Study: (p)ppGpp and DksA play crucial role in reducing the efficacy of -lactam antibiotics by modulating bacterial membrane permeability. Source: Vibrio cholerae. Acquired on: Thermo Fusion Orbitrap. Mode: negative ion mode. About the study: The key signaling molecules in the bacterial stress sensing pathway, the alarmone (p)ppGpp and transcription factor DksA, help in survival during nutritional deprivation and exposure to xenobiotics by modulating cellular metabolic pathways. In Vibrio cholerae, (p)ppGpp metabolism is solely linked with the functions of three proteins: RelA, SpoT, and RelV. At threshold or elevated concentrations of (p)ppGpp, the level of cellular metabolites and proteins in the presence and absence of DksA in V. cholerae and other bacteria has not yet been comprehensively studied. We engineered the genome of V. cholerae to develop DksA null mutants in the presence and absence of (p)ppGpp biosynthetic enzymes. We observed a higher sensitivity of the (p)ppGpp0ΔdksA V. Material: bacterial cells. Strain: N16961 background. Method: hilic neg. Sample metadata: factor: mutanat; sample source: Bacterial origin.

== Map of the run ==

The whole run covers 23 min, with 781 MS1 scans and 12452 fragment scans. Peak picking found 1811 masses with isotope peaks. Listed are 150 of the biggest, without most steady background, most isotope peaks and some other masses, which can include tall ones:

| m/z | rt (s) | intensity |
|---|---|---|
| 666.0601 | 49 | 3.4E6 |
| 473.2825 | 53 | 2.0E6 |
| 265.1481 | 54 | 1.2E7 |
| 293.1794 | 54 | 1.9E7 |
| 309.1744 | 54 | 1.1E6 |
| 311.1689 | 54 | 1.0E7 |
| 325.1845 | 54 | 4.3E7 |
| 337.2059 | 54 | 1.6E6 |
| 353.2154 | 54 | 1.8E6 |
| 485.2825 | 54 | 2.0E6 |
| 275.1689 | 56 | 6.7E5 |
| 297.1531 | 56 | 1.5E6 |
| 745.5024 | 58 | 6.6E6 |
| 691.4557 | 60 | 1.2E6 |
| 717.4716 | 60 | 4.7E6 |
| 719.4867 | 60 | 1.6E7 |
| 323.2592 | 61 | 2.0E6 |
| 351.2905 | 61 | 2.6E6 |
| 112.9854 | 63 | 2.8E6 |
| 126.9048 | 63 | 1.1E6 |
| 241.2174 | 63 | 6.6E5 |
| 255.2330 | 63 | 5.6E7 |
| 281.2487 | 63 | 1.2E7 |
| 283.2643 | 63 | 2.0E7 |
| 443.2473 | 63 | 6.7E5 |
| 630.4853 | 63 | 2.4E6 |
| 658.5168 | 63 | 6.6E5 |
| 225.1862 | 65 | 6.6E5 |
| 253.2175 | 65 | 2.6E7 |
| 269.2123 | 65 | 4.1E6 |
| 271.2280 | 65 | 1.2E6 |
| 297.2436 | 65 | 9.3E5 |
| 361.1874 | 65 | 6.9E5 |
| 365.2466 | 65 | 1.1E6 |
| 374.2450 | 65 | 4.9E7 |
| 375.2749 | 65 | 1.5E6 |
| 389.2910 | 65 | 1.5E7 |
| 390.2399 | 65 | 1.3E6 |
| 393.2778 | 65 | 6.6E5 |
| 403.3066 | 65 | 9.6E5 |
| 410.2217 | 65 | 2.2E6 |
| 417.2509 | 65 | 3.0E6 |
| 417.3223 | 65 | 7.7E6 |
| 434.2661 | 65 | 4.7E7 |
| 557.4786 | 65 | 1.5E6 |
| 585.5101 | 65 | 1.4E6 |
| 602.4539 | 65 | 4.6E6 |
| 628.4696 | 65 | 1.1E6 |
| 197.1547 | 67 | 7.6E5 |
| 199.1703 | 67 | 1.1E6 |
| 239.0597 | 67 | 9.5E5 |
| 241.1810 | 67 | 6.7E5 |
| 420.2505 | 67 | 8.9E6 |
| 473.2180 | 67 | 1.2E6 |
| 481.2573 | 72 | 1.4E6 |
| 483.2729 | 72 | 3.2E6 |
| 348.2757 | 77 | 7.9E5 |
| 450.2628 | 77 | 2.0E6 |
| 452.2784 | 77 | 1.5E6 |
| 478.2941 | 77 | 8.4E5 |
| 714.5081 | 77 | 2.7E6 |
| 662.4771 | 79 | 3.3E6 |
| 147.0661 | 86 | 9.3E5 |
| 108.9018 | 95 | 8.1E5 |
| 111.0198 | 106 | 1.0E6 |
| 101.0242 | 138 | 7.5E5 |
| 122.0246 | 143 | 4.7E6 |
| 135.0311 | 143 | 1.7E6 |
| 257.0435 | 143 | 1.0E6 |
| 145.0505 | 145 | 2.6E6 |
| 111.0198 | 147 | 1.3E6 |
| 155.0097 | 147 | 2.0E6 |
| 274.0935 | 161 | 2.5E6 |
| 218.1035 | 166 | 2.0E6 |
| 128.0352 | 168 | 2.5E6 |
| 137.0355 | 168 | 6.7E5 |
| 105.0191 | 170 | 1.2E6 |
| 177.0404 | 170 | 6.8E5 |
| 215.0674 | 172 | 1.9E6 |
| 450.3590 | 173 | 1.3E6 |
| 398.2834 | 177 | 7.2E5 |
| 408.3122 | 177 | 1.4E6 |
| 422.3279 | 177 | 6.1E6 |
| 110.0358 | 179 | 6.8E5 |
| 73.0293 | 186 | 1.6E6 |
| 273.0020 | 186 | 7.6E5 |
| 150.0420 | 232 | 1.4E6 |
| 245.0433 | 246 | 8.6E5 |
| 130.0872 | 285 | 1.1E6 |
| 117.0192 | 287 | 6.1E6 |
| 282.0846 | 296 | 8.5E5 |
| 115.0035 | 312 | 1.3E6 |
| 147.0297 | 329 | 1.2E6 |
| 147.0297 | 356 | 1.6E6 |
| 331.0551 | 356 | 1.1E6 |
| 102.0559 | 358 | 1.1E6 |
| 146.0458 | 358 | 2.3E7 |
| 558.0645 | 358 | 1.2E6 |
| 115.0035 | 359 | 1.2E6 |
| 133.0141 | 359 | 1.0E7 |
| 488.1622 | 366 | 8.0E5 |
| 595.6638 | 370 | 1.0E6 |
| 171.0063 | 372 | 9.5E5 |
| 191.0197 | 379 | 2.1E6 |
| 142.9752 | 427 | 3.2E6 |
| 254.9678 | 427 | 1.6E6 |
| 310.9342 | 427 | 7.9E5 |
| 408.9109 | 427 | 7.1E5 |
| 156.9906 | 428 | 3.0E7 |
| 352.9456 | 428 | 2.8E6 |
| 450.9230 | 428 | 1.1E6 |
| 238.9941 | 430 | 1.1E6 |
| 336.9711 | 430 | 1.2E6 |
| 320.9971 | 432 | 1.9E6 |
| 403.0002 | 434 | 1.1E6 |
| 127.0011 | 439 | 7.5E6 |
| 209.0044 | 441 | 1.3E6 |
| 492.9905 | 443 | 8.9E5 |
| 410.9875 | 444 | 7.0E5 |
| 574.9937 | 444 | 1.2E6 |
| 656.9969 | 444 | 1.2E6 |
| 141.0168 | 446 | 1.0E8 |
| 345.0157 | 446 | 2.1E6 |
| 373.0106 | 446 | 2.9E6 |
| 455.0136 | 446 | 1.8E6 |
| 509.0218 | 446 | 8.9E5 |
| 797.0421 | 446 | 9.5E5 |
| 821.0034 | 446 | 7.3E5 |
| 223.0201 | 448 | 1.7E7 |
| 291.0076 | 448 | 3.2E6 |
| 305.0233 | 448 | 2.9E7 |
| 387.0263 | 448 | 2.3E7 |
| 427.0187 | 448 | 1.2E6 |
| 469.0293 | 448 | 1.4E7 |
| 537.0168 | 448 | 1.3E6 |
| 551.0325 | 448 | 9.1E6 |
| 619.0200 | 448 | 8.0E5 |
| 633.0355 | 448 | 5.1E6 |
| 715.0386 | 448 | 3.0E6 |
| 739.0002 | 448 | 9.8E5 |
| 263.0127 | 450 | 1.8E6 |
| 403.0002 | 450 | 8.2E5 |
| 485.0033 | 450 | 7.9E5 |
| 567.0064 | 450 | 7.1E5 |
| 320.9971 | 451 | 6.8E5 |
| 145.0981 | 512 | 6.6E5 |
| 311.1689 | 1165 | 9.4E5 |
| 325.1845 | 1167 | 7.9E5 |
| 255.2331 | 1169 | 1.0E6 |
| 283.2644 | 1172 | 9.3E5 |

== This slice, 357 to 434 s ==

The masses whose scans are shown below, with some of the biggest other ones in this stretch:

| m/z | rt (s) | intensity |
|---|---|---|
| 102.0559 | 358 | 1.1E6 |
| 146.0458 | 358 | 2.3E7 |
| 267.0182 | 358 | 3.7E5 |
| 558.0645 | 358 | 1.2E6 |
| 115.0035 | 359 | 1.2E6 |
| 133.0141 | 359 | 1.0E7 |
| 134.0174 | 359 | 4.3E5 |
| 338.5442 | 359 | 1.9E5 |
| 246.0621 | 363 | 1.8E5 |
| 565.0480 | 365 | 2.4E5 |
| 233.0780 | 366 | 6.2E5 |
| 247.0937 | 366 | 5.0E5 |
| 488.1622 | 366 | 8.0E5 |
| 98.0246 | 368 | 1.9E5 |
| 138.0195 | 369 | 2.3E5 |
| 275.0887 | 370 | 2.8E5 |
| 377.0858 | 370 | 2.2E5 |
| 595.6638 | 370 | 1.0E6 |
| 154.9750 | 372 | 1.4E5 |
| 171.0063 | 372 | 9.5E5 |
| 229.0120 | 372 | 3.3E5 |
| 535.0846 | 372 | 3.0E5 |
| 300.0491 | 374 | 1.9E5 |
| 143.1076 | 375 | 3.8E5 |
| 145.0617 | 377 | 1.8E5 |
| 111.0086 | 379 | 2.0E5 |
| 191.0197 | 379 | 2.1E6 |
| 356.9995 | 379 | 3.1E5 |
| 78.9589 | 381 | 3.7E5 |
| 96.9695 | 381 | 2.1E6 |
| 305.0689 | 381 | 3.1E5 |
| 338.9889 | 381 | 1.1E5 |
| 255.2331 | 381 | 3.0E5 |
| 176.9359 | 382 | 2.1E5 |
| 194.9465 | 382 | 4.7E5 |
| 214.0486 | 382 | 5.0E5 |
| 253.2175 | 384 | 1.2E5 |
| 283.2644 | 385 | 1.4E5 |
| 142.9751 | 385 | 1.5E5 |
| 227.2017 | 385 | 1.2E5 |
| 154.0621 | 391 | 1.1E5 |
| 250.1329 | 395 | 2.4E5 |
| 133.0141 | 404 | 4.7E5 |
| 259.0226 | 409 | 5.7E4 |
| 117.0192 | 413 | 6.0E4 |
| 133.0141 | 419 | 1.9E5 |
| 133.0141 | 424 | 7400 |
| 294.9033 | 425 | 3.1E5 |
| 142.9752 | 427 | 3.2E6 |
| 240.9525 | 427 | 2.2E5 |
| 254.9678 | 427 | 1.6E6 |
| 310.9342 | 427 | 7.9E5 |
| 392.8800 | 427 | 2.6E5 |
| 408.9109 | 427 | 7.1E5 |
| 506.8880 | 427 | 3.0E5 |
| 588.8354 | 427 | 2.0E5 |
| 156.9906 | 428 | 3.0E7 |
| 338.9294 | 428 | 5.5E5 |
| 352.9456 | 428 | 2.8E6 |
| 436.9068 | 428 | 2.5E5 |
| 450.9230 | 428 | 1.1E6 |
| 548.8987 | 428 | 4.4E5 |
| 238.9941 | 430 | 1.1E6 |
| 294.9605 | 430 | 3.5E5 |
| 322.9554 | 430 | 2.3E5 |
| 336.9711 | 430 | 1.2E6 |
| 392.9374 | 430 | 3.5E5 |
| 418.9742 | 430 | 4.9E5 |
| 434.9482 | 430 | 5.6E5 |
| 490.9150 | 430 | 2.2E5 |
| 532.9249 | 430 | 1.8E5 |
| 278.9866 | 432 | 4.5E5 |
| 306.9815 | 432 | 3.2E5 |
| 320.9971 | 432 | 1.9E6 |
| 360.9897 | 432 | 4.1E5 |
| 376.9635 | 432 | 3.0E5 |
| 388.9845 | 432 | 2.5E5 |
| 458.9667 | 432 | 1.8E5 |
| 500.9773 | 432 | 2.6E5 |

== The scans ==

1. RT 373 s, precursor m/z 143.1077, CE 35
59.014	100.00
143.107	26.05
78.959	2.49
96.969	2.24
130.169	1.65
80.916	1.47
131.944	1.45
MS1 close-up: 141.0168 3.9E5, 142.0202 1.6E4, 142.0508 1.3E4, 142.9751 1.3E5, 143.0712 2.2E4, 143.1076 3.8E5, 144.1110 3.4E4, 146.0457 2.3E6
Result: C8H15O2-; most likely C8H16O2 as [M-H]-. No structure assigned.
Assigned peaks: 143.107 C8H15O2- (precursor) | 59.014 C2H3O2- loss of C6H12
Ranked candidates for C8H16O2 [M-H]-: octanoate, CCCCCCCC(=O)O 0.09 | Hexyl acetate, CCCCCCOC(C)=O 0.06 | 3,3-dimethylhexanoic acid, CCCC(C)(C)CC(=O)O 0.03 | oct-4-ene-1,2-diol, CCCC=CCC(O)CO 0.03 | 3,5-dimethylhexanoic acid, CC(C)CC(C)CC(=O)O 0.03 | other 0.76

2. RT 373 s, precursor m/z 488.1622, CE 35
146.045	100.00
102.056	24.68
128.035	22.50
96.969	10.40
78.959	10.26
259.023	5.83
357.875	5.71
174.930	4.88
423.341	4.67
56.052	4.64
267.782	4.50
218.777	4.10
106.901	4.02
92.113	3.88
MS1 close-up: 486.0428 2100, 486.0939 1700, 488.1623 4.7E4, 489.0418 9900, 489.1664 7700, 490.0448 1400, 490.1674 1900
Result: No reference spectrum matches. Formula: undetermined.

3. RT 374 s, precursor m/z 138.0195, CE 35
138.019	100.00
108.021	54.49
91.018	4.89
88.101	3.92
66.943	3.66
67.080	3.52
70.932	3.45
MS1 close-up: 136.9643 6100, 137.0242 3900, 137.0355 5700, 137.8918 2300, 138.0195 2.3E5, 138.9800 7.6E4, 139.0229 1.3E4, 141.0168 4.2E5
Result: [M-H]- of C6H5NO3; best candidate, uncertain: 2-nitrophenol, O=[N+]([O-])c1ccccc1O.

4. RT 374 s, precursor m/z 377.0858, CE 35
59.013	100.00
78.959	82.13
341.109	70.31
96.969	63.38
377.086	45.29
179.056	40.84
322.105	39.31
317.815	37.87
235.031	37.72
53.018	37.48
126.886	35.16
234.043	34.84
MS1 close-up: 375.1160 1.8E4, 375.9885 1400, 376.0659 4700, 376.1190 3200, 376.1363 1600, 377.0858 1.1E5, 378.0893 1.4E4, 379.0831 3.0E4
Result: Best ion formula, uncertain: C11H22O12P-.

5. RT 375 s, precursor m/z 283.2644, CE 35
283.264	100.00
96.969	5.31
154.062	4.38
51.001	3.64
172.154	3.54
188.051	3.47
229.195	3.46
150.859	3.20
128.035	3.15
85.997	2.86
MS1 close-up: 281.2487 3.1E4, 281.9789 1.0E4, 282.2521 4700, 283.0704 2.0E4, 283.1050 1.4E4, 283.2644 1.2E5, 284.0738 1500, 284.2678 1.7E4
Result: Best ion formula, uncertain: C18H35O2-.

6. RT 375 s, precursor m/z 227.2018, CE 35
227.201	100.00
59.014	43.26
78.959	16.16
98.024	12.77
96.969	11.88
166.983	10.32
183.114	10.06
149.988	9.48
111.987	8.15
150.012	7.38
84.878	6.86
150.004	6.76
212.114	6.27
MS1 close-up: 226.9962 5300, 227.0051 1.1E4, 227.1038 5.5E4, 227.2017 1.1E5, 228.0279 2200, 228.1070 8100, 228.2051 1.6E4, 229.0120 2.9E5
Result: C14H27O2-; most likely C14H28O2 as [M-H]-. No structure assigned.

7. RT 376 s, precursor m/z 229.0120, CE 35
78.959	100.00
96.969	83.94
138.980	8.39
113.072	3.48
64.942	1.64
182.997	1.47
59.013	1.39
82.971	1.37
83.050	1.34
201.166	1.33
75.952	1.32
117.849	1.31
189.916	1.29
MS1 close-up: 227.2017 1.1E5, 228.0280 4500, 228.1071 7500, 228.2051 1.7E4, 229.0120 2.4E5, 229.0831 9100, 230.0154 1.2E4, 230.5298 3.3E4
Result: [M-H]- of C5H11O8P; best candidate, uncertain: Ribose-5-phosphate, O=CC(O)C(O)C(O)COP(=O)(O)O.
Assigned peaks: 138.980 C2H4O5P- loss of C3H6O3 | 96.969 H2O4P- | 78.959 O3P-
Ranked candidates for C5H11O8P [M-H]-: Ribose-5-phosphate, O=CC(O)C(O)C(O)COP(=O)(O)O 0.59 | Ribose 5-phosphate, O=P(O)(O)OCC1OC(O)C(O)C1O 0.08 | other 0.33

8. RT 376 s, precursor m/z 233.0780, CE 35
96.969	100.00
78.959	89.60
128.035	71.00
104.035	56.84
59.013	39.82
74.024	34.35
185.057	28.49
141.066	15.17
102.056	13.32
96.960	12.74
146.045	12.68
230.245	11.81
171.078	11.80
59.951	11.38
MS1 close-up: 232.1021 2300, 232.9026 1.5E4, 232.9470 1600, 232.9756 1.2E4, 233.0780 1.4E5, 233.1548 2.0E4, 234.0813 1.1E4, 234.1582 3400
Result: The ion is C8H13N2O6-. Likely class: Carboxylic acids and derivatives.
Assigned peaks: 185.057 C7H9N2O4- loss of CH4O2 | 171.078 C7H11N2O3- loss of CH2O3 | 146.045 C5H8NO4- loss of C3H5NO2 | 141.066 C6H9N2O2- loss of C2H4O4 | 128.035 C5H6NO3- | 104.035 C3H6NO3- | 102.056 C4H8NO2- | 74.024 C2H4NO2- | 59.013 C2H3O2-

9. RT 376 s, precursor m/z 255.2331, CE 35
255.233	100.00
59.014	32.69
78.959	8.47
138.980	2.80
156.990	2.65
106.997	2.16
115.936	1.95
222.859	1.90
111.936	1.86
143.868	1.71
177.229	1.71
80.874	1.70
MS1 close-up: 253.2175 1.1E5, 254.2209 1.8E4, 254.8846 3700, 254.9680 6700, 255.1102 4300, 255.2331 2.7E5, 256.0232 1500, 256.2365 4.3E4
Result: The ion is C16H31O2-. A better scan would help confirm this.
Assigned peaks: 255.233 C16H31O2- (precursor) | 59.014 C2H3O2-
Ranked candidates for C16H32O2 [M-H]-: tetradecan-2-yl acetate, CCCCCCCCCCCCC(C)OC(C)=O 0.05 | Tetradecyl acetate, CCCCCCCCCCCCCCOC(C)=O 0.04 | tetradecan-6-yl acetate, CCCCCCCCC(CCCCC)OC(C)=O 0.03 | tetradecan-7-yl acetate, CCCCCCCC(CCCCCC)OC(C)=O 0.03 | other 0.85

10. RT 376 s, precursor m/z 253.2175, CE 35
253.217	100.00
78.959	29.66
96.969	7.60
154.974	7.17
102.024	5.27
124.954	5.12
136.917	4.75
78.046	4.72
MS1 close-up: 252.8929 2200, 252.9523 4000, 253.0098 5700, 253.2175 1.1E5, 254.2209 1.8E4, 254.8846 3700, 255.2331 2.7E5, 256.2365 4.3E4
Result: Best ion formula, uncertain: C16H29O2-.

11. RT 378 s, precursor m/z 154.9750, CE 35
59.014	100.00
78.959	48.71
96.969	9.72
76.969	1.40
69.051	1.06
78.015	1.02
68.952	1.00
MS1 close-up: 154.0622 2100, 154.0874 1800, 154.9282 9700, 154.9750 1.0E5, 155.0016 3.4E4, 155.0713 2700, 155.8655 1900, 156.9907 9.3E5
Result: [M-H]- of C2H5O6P; best candidate, uncertain: 2-Phosphoglycolic Acid, O=C(O)COP(=O)(O)O.
Assigned peaks: 96.969 H2O4P- loss of C2H2O2 | 78.959 O3P- loss of C2H4O3 | 59.014 C2H3O2- loss of HO4P
Ranked candidates for C2H5O6P [M-H]-: 2-Phosphoglycolic Acid, O=C(O)COP(=O)(O)O 0.70 | other 0.30

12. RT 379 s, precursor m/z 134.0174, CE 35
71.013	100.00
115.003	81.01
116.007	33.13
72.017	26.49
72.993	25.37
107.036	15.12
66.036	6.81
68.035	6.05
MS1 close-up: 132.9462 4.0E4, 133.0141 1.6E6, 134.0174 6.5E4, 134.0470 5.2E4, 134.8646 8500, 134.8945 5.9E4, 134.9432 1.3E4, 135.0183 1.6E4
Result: [M-H]- of C4H6O5, probably Malic acid, O=C(O)CC(O)C(=O)O. The selected precursor is its M+1 isotope peak.

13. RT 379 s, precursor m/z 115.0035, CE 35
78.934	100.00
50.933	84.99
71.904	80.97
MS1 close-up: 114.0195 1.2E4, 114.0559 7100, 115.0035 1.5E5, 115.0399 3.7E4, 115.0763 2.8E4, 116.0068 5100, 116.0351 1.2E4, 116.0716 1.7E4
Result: Best ion formula, uncertain: C4H3O4-. A better scan would help confirm this. Much of the strong signal is not assigned to this ion.

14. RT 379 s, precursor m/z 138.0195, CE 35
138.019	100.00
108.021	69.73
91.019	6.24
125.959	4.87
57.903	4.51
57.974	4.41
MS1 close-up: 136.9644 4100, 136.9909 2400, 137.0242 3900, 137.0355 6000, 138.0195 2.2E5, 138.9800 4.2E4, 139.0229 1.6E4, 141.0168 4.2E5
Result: C6H4NO3-; most likely C6H5NO3 as [M-H]-. No structure assigned.

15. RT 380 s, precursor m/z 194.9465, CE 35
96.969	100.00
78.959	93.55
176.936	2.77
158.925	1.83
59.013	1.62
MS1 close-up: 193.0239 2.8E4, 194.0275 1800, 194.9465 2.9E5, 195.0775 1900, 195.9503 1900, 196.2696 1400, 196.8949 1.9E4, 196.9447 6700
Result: Reads as inorganic or metal-containing ion.

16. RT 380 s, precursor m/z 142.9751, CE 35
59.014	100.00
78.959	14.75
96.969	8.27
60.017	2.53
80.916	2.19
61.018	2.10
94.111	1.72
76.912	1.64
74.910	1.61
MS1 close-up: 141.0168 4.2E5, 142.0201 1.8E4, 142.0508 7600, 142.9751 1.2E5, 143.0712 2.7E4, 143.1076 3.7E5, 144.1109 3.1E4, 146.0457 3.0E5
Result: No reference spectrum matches. Formula: undetermined. The spectrum may be mixed.

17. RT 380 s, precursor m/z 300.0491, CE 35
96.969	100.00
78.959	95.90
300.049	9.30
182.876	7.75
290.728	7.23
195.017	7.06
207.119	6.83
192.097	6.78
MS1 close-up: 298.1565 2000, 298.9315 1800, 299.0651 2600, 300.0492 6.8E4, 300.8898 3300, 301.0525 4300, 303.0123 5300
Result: [M-H]- of C8H16NO9P; a weak lead is N-Acetyl-glucosamine 1-phosphate, CC(=O)NC1C(OP(=O)(O)O)OC(CO)C(O)C1O or something close to it.
Assigned peaks: 300.049 C8H15NO9P- (precursor) | 96.969 H2O4P- | 78.959 O3P-
Ranked candidates for C8H16NO9P [M-H]-: N-Acetyl-glucosamine 1-phosphate, CC(=O)NC1C(OP(=O)(O)O)OC(CO)C(O)C1O 0.45 | CC(=O)NC1C(O)C(CO)OC(OP(=O)(O)O)C1O 0.07 | CC(=O)NC1C(O)OC(CO)C(OP(=O)(O)O)C1O 0.06 | N-Acetyl-D-Glucosamine 6-Phosphate, CC(=O)NC1C(O)OC(COP(=O)(O)O)C(O)C1O 0.06 | CC(=O)NC1C(CO)OC(OP(=O)(O)O)C(O)C1O 0.06 | other 0.30

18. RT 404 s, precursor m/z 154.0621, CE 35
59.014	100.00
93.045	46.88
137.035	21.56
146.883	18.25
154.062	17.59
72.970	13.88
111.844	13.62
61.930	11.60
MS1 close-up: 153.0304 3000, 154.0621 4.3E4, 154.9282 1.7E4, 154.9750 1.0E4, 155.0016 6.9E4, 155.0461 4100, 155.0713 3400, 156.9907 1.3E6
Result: histidine, NC(Cc1c[nH]cn1)C(=O)O; C6H9N3O2, [M-H]-. No standard was run. Likely class: Carboxylic acids and derivatives.
Assigned peaks: 154.062 C6H8N3O2- (precursor) | 137.035 C6H5N2O2- loss of NH3 | 93.045 C5H5N2- loss of CH3NO2 | 59.014 C2H3O2- acetate or sugar cross-ring ion
Ranked candidates for C6H9N3O2 [M-H]-: histidine, NC(Cc1c[nH]cn1)C(=O)O 0.91 | other 0.09

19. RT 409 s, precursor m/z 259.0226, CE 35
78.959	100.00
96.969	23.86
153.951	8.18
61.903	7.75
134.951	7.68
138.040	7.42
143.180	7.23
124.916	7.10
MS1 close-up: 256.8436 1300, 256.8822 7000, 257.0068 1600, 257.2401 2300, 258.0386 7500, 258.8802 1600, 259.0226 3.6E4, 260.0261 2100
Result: C6H12O9P-; most likely C6H13O9P as [M-H]-. No structure assigned.
Assigned peaks: 96.969 H2O4P- | 78.959 O3P-

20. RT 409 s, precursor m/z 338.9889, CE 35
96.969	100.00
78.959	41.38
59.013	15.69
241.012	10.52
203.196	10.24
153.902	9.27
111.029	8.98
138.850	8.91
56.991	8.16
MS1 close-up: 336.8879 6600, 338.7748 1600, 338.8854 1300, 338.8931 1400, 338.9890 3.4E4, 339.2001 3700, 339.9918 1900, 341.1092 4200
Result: C6H13O12P2-; most likely C6H14O12P2 as [M-H]-. No structure assigned. Likely class: Organooxygen compounds.
Assigned peaks: 241.012 C6H10O8P- loss of H3PO4 | 111.029 C2H7O5- | 96.969 H2O4P- | 78.959 O3P- | 59.013 C2H3O2-

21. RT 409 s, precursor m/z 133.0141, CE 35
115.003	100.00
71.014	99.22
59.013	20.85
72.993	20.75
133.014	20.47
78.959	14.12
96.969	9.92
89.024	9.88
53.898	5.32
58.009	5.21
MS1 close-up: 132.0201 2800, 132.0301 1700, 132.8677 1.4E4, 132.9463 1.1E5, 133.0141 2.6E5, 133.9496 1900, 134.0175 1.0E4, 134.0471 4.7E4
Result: Level 2: Malic acid | C4H6O5 | [M-H]- | O=C(O)CC(O)C(=O)O. (Hydroxy acids and derivatives).
Assigned peaks: 133.014 C4H5O5- (precursor) | 115.003 C4H3O4- loss of H2O | 89.024 C3H5O3- loss of CO2 | 72.993 C2HO3- loss of C2H4O2 | 71.014 C3H3O2- loss of CH2O3 | 59.013 C2H3O2- acetate or sugar cross-ring ion

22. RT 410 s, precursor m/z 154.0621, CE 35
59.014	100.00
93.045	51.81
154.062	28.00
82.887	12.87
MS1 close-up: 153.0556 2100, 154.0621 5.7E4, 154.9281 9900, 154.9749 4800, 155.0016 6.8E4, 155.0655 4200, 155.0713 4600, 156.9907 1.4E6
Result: C6H8N3O2-; most likely C6H9N3O2 as [M-H]-. No structure assigned.
Assigned peaks: 154.062 C6H8N3O2- (precursor) | 93.045 C5H5N2- loss of CH3NO2 | 59.014 C2H3O2- loss of C4H5N3

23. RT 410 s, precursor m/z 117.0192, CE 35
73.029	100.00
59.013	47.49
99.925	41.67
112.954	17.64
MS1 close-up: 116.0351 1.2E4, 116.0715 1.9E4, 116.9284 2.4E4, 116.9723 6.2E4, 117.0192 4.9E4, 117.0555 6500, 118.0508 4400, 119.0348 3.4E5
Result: The ion is C4H5O4-.
Assigned peaks: 73.029 C3H5O2- loss of CO2 | 59.013 C2H3O2- loss of C2H2O2

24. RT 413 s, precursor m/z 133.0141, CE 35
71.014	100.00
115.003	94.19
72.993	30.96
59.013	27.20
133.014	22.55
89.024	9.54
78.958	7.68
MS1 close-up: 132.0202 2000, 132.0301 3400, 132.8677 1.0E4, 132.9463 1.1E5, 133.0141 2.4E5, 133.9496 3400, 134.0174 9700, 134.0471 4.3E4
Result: Putatively Malic acid (C4H6O5, [M-H]-): O=C(O)CC(O)C(=O)O. Compound class: Organic acids and derivatives > Hydroxy acids and derivatives.
Assigned peaks: 133.014 C4H5O5- (precursor) | 115.003 C4H3O4- loss of H2O | 89.024 C3H5O3- loss of CO2 | 72.993 C2HO3- loss of C2H4O2 | 71.014 C3H3O2- loss of CH2O3 | 59.013 C2H3O2- acetate or sugar cross-ring ion

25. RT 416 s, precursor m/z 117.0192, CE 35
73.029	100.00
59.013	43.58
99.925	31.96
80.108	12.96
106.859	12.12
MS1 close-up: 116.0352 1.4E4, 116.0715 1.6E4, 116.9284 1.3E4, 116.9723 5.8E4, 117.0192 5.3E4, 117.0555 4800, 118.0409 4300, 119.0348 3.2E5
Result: The ion is C4H5O4-.
Assigned peaks: 73.029 C3H5O2- loss of CO2 | 59.013 C2H3O2- loss of C2H2O2

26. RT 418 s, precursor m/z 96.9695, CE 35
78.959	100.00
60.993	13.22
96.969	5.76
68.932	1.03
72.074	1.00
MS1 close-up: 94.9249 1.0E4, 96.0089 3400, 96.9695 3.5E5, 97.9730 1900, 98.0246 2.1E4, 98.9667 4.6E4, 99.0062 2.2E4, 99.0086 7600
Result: The ion is H2O4P-. May be an in-source fragment.
Assigned peaks: 96.969 H2O4P- (precursor) | 78.959 O3P- loss of H2O

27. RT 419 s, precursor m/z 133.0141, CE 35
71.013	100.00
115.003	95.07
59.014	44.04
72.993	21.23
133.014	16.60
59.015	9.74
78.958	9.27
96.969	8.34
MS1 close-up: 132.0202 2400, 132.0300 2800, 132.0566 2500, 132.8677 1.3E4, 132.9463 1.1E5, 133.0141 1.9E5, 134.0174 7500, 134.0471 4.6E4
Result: The ion is C4H5O5-.
Assigned peaks: 133.014 C4H5O5- (precursor) | 115.003 C4H3O4- loss of H2O | 72.993 C2HO3- loss of C2H4O2 | 71.013 C3H3O2- loss of CH2O3 | 59.014 C2H3O2- loss of C2H2O3

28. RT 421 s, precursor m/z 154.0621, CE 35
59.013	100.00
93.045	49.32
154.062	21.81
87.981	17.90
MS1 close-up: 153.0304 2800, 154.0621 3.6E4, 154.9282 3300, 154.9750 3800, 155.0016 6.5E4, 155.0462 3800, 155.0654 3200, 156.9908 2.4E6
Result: C6H8N3O2-; most likely C6H9N3O2 as [M-H]-. No structure assigned.
Assigned peaks: 154.062 C6H8N3O2- (precursor) | 93.045 C5H5N2- loss of CH3NO2 | 59.013 C2H3O2- loss of C4H5N3
Ranked candidates for C6H9N3O2 [M-H]-: histidine, NC(Cc1c[nH]cn1)C(=O)O 0.26 | other 0.74

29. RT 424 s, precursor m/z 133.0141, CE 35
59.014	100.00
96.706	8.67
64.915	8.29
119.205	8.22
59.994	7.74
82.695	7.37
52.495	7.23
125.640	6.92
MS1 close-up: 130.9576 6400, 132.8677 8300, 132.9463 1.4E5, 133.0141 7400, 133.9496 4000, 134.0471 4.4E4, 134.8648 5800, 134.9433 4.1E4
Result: Best ion formula, uncertain: C4H5O5-. The spectrum may be mixed.
Assigned peaks: 59.014 C2H3O2- loss of C2H2O3

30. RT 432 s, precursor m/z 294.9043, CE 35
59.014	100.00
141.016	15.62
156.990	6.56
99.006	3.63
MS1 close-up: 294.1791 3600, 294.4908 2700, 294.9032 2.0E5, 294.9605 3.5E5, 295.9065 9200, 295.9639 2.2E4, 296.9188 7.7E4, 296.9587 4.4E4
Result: Likely salt cluster ion: C4H6O8ClK2-. The spectrum may be mixed.

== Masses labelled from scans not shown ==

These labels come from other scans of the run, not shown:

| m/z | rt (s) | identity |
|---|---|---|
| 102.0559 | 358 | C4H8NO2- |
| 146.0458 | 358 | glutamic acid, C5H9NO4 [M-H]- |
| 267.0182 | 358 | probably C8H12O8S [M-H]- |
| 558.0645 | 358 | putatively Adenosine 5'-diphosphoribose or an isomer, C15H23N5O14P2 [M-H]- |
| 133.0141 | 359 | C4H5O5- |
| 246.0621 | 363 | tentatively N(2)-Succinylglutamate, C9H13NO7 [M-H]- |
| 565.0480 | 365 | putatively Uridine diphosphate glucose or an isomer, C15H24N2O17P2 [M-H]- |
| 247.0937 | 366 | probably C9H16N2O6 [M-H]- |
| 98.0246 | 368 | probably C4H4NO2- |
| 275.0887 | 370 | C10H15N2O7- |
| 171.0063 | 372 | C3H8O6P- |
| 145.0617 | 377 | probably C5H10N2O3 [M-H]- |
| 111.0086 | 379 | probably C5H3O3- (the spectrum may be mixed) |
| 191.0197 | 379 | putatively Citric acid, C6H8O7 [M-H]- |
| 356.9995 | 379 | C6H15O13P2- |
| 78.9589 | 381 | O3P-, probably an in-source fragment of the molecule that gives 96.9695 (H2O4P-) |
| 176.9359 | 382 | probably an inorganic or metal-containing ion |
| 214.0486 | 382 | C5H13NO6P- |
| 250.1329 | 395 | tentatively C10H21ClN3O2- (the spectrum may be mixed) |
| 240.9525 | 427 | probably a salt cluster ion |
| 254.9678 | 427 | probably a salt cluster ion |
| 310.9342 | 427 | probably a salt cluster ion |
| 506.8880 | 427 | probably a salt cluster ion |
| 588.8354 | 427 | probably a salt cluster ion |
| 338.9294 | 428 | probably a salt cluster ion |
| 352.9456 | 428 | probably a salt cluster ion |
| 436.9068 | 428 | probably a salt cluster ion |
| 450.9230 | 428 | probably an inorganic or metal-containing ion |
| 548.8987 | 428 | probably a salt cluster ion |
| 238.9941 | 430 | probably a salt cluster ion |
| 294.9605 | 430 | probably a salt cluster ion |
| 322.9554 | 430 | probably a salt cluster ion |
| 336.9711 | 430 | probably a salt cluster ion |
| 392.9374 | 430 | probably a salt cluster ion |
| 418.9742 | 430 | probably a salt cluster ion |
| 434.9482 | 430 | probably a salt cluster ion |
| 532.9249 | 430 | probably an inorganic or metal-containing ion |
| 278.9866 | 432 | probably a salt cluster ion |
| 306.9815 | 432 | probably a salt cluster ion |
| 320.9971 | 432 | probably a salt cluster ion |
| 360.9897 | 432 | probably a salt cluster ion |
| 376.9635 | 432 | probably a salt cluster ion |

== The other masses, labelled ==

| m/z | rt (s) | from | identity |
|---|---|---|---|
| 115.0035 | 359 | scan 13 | tentatively C4H3O4- (the spectrum may be mixed) |
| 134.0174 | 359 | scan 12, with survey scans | probably an isotope peak of 133.0141 |
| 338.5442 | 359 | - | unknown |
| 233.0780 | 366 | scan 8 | C8H13N2O6- |
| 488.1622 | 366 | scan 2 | unknown |
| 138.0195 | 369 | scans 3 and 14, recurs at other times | tentatively 2-nitrophenol, C6H5NO3 [M-H]- (perhaps background, or a peak's tail) |
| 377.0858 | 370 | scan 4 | tentatively C11H22O12P- |
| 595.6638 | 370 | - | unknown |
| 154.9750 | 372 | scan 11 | tentatively 2-Phosphoglycolic Acid, C2H5O6P [M-H]- |
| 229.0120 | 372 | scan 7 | tentatively Ribose-5-phosphate, C5H11O8P [M-H]- |
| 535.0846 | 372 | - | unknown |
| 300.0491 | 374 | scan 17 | tentatively N-Acetyl-glucosamine 1-phosphate or an isomer, C8H16NO9P [M-H]- |
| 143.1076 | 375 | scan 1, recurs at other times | probably C8H16O2 [M-H]- (perhaps background, or a peak's tail) |
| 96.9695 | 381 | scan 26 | probably H2O4P- |
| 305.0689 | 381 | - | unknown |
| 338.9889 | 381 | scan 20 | probably C6H14O12P2 [M-H]- |
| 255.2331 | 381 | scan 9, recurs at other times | probably C16H31O2- (perhaps background, or a peak's tail) |
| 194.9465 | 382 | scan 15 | probably an inorganic or metal-containing ion |
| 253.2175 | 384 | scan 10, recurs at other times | tentatively C16H29O2- (perhaps background, or a peak's tail) |
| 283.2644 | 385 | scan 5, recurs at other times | tentatively C18H35O2- (perhaps background, or a peak's tail) |
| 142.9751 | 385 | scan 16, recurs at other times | unknown (perhaps background, or a peak's tail) |
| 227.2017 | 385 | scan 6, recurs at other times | probably C14H28O2 [M-H]- (perhaps background, or a peak's tail) |
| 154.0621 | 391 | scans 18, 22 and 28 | histidine, C6H9N3O2 [M-H]- |
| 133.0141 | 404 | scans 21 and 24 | putatively Malic acid, C4H6O5 [M-H]- |
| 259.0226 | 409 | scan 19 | probably C6H13O9P [M-H]- |
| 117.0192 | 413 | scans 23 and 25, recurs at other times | C4H5O4- (perhaps background, or a peak's tail) |
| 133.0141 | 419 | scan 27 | C4H5O5- |
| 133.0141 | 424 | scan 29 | tentatively C4H5O5- (the spectrum may be mixed) |
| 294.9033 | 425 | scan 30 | probably a salt cluster ion |
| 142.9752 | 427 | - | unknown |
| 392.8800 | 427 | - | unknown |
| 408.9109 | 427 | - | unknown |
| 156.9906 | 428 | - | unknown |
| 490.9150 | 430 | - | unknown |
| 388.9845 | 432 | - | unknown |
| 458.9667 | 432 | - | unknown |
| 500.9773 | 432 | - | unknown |